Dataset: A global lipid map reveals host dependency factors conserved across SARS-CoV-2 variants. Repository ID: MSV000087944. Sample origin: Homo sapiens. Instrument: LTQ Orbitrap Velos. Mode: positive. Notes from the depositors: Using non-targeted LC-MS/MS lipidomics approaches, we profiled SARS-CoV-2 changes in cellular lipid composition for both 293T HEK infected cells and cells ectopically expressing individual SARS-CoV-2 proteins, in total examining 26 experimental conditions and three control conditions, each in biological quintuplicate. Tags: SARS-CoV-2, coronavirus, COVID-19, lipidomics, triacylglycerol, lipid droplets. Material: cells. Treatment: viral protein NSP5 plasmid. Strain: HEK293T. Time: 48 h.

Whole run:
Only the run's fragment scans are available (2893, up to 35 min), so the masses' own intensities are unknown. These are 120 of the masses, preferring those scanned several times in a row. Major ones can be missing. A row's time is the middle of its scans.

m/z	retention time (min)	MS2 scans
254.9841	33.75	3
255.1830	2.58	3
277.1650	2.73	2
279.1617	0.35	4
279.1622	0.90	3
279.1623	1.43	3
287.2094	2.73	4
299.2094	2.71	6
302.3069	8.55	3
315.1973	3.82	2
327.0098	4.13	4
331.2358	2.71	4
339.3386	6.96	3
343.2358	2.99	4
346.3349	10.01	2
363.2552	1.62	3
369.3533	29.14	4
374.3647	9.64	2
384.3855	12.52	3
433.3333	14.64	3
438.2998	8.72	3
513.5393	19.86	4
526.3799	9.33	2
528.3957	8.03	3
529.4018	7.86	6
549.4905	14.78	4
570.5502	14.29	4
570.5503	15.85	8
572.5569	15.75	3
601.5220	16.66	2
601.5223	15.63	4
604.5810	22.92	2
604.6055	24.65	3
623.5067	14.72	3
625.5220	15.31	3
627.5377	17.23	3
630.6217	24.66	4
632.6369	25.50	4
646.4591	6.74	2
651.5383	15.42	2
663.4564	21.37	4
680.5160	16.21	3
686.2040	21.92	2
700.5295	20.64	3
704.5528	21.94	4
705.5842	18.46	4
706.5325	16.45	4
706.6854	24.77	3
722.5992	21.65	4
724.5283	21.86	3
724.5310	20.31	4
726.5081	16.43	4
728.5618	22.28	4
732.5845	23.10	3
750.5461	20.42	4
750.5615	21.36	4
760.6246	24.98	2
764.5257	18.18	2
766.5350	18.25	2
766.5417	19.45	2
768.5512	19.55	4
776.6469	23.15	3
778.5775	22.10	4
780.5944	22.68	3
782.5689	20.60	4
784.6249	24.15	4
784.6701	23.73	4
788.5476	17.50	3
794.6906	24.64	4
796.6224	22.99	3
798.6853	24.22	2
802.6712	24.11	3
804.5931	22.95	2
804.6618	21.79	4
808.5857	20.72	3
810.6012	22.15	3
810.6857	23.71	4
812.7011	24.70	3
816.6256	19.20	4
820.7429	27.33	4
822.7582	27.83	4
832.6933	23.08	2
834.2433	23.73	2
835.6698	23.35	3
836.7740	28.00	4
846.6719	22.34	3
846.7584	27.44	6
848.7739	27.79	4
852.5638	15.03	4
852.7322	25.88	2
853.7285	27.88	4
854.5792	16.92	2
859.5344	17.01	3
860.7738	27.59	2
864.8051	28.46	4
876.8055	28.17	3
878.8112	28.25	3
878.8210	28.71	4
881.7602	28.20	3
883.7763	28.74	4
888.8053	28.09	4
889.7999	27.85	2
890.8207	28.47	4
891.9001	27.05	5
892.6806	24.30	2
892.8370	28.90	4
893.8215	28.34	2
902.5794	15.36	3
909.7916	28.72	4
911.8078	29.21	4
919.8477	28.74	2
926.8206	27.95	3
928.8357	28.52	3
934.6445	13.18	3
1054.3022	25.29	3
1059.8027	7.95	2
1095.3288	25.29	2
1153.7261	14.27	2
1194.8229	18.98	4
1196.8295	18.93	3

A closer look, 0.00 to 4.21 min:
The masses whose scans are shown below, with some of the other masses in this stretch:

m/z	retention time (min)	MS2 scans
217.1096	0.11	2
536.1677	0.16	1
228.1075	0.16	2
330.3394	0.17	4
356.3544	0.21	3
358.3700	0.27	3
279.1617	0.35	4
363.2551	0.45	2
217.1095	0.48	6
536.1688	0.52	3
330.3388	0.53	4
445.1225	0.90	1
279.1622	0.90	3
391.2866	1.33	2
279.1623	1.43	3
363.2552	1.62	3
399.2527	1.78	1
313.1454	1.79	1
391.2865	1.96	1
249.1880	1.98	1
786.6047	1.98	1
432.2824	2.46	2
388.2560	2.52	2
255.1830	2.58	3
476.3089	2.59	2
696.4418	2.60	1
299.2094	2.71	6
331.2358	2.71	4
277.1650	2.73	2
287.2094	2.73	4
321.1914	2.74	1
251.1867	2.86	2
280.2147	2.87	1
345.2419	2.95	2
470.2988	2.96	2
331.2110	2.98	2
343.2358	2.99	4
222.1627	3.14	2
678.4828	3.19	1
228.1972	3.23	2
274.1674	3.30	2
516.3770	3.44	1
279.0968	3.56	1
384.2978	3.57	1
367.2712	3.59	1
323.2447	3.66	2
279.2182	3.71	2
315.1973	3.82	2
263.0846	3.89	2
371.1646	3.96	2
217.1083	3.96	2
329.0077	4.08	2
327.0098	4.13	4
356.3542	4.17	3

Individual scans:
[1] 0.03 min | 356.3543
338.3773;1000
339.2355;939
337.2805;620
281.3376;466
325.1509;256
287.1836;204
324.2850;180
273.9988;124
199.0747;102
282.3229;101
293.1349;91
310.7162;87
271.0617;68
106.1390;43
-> Ion formula probably C22H46NO2+. Much of the strong signal is not assigned to this ion.

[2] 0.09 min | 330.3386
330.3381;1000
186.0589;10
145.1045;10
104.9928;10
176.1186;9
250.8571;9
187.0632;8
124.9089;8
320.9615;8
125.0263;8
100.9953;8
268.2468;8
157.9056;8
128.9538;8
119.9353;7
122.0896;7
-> Ion formula probably C20H44NO2+. This scan alone may not settle the call.

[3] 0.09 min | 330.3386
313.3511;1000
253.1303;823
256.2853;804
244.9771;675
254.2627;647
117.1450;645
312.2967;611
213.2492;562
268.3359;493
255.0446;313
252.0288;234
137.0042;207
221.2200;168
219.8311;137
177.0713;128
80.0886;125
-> Ion formula probably C20H44NO2+. Much of the strong signal is not assigned to this ion.

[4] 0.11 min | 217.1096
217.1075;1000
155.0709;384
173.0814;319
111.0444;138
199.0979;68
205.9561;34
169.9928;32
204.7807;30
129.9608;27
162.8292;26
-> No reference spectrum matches. No formula scored well. Low-mass fragments fit 155.0709 C8H11O3+.

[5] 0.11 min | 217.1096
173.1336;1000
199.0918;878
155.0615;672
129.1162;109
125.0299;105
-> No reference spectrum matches. No formula scored well. Low-mass fragments fit 155.0615 C10H7N2+.

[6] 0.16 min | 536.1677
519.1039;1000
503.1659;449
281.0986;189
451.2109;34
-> Likely siloxane background ion. This scan alone may not settle the call. Confidence 0.93.

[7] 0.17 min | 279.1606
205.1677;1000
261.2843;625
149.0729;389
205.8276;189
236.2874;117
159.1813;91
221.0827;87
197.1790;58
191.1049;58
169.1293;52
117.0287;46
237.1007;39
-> Ion formula probably C16H23O4+. This scan alone may not settle the call. Much of the strong signal is not assigned to this ion.

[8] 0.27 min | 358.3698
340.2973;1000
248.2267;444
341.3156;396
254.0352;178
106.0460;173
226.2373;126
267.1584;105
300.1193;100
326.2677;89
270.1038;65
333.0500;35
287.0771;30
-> Ion formula probably C22H48NO2+. Much of the strong signal is not assigned to this ion.

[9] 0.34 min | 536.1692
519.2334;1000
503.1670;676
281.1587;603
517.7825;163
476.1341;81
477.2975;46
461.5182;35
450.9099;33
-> Likely siloxane background ion. This scan alone may not settle the call. Confidence 0.86.

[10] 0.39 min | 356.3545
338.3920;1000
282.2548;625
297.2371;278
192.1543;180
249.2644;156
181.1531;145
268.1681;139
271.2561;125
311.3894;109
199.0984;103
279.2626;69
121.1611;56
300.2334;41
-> Ion formula probably C22H46NO2+. This scan alone may not settle the call. Much of the strong signal is not assigned to this ion.

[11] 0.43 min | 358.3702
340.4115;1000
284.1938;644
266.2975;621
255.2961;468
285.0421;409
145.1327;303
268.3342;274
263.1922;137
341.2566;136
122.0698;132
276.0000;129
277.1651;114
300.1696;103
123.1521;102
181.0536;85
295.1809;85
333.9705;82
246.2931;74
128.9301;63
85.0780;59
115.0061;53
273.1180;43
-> Ion formula C22H48NO2+; adduct and structure open. This scan alone may not settle the call. Much of the strong signal is not assigned to this ion.

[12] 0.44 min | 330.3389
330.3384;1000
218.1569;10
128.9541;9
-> Ion formula probably C20H44NO2+. This scan alone may not settle the call.

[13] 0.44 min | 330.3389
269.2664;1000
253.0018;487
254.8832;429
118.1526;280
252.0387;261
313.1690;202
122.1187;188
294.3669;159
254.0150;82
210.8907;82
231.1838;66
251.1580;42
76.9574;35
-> Ion formula probably C20H44NO2+. This scan alone may not settle the call. Much of the strong signal is not assigned to this ion.

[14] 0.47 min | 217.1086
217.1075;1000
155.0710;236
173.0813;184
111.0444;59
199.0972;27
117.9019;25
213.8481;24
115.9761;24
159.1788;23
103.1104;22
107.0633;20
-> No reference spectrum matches. Ranked ion formulas (unconfirmed): C10H17O5+ 0.75. Top candidate: [M+H]+ of C10H16O5. Under C10H17O5+: fragments: 199.0972 C10H15O4+, 173.0813 C8H13O4+, 155.0710 C8H11O3+, 111.0444 C6H7O2+. Mass differences fit H2O to 199.0972.

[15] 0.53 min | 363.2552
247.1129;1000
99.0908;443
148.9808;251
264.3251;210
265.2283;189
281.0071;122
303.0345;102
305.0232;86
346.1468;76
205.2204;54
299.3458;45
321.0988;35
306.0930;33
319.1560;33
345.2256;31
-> Ion formula probably C22H35O4+. This scan alone may not settle the call. Much of the strong signal is not assigned to this ion.

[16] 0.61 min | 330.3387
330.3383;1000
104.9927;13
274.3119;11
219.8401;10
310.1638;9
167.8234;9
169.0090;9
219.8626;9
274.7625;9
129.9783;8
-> Ion formula probably C20H44NO2+. This scan alone may not settle the call.

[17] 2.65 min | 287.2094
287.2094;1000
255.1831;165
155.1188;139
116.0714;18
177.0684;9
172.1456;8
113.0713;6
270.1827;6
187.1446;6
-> Formula only (level 4): C13H26N4O3, [M+H]+.
Fragment ions:
- m/z 287.2094 precursor
- m/z 255.1831 C12H23N4O2+ (CH4O lost)
- m/z 172.1456 C8H18N3O+
- m/z 155.1188 C8H15N2O+
- m/z 116.0714 C5H10NO2+

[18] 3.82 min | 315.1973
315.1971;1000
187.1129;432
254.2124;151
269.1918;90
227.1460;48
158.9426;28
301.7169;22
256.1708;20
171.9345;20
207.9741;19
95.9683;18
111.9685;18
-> Ion formula probably C20H27O3+. This scan alone may not settle the call. Confidence 0.69.
Candidates for C20H26O3 [M+H]+, with the chance of each:
- 0.10 CC(C)c1ccc2c(c1)C(=O)CC1C(C)(C(=O)O)CCCC21C
- 0.90 something else
Fragment ions:
- m/z 315.1971 precursor
- m/z 269.1918 C19H25O+ (CH2O2 lost)
- m/z 187.1129 C13H15O+

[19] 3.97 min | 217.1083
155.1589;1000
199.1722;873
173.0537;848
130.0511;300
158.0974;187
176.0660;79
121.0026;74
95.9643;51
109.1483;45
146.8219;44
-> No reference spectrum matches. No formula scored well.

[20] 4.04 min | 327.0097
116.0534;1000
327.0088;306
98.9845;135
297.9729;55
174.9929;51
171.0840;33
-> Ion formula probably C9H19Cl3O4P+. This scan alone may not settle the call. Much of the strong signal is not assigned to this ion.

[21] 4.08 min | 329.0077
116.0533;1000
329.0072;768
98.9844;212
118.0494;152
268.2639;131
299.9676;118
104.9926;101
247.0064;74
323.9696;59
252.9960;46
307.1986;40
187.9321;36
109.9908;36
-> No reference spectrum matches. Ranked ion formulas (unconfirmed): C12H10FN2O4S2+ 0.20.

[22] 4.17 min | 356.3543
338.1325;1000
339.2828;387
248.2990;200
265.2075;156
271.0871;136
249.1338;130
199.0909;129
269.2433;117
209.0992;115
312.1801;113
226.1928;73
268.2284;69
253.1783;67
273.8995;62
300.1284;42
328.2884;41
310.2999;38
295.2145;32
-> Ion formula probably C22H46NO2+. Much of the strong signal is not assigned to this ion.

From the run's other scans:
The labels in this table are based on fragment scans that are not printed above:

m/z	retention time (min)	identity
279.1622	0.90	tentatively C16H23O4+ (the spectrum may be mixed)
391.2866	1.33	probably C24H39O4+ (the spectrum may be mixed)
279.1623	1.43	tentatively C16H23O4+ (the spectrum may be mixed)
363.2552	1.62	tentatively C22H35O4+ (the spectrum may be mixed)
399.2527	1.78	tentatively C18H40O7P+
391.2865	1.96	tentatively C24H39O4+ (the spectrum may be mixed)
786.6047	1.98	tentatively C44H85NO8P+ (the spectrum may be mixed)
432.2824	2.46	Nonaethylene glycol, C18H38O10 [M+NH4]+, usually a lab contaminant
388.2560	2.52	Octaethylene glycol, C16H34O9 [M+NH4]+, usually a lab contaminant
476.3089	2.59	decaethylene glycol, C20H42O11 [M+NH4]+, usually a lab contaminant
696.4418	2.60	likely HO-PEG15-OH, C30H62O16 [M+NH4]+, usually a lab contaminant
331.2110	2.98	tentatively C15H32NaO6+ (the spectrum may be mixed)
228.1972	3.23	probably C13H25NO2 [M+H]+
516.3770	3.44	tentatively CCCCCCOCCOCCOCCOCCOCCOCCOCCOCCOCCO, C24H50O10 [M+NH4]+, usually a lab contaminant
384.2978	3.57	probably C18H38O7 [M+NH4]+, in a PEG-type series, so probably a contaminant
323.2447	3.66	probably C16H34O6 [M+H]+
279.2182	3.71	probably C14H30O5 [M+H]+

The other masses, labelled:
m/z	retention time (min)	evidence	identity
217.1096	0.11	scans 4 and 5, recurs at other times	unassigned (perhaps background, or a peak's tail)
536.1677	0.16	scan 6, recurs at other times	probably a siloxane background ion (perhaps background, or a peak's tail)
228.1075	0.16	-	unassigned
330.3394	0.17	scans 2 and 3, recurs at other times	tentatively C20H44NO2+ (perhaps background, or a peak's tail)
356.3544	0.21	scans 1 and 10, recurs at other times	tentatively C22H46NO2+ (the spectrum may be mixed) (perhaps background, or a peak's tail)
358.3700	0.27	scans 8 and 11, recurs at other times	tentatively C22H48NO2+ (the spectrum may be mixed) (perhaps background, or a peak's tail)
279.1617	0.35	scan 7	tentatively C16H23O4+ (the spectrum may be mixed)
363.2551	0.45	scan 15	tentatively C22H35O4+ (the spectrum may be mixed)
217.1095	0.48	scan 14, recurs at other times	unassigned (perhaps background, or a peak's tail)
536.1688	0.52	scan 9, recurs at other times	probably a siloxane background ion (perhaps background, or a peak's tail)
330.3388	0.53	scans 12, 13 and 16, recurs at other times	tentatively C20H44NO2+ (perhaps background, or a peak's tail)
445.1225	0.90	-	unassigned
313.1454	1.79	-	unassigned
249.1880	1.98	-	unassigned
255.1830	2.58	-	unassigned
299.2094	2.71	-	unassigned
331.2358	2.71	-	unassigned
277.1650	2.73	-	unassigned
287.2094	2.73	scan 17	probably C13H26N4O3 [M+H]+
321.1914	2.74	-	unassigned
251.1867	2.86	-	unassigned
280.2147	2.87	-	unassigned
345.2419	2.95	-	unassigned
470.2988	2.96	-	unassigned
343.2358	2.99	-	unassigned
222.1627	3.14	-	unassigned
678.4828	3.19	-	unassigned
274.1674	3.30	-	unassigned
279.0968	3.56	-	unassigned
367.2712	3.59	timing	probably [M+H]+ of the molecule that gives 384.2978 (C18H38O7), in a PEG-type series, so probably a contaminant
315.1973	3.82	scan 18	tentatively C20H27O3+
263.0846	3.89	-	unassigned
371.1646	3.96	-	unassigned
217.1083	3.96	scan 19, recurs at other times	unassigned (perhaps background, or a peak's tail)
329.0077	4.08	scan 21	unassigned
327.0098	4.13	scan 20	tentatively C9H19Cl3O4P+ (the spectrum may be mixed)
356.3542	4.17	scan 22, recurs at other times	tentatively C22H46NO2+ (the spectrum may be mixed) (perhaps background, or a peak's tail)

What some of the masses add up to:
- At 3.57 min, 2 masses probably come from one molecule, C18H38O7, in a PEG-type series, so probably a contaminant: 384.2978 [M+NH4]+ and 367.2712 [M+H]+.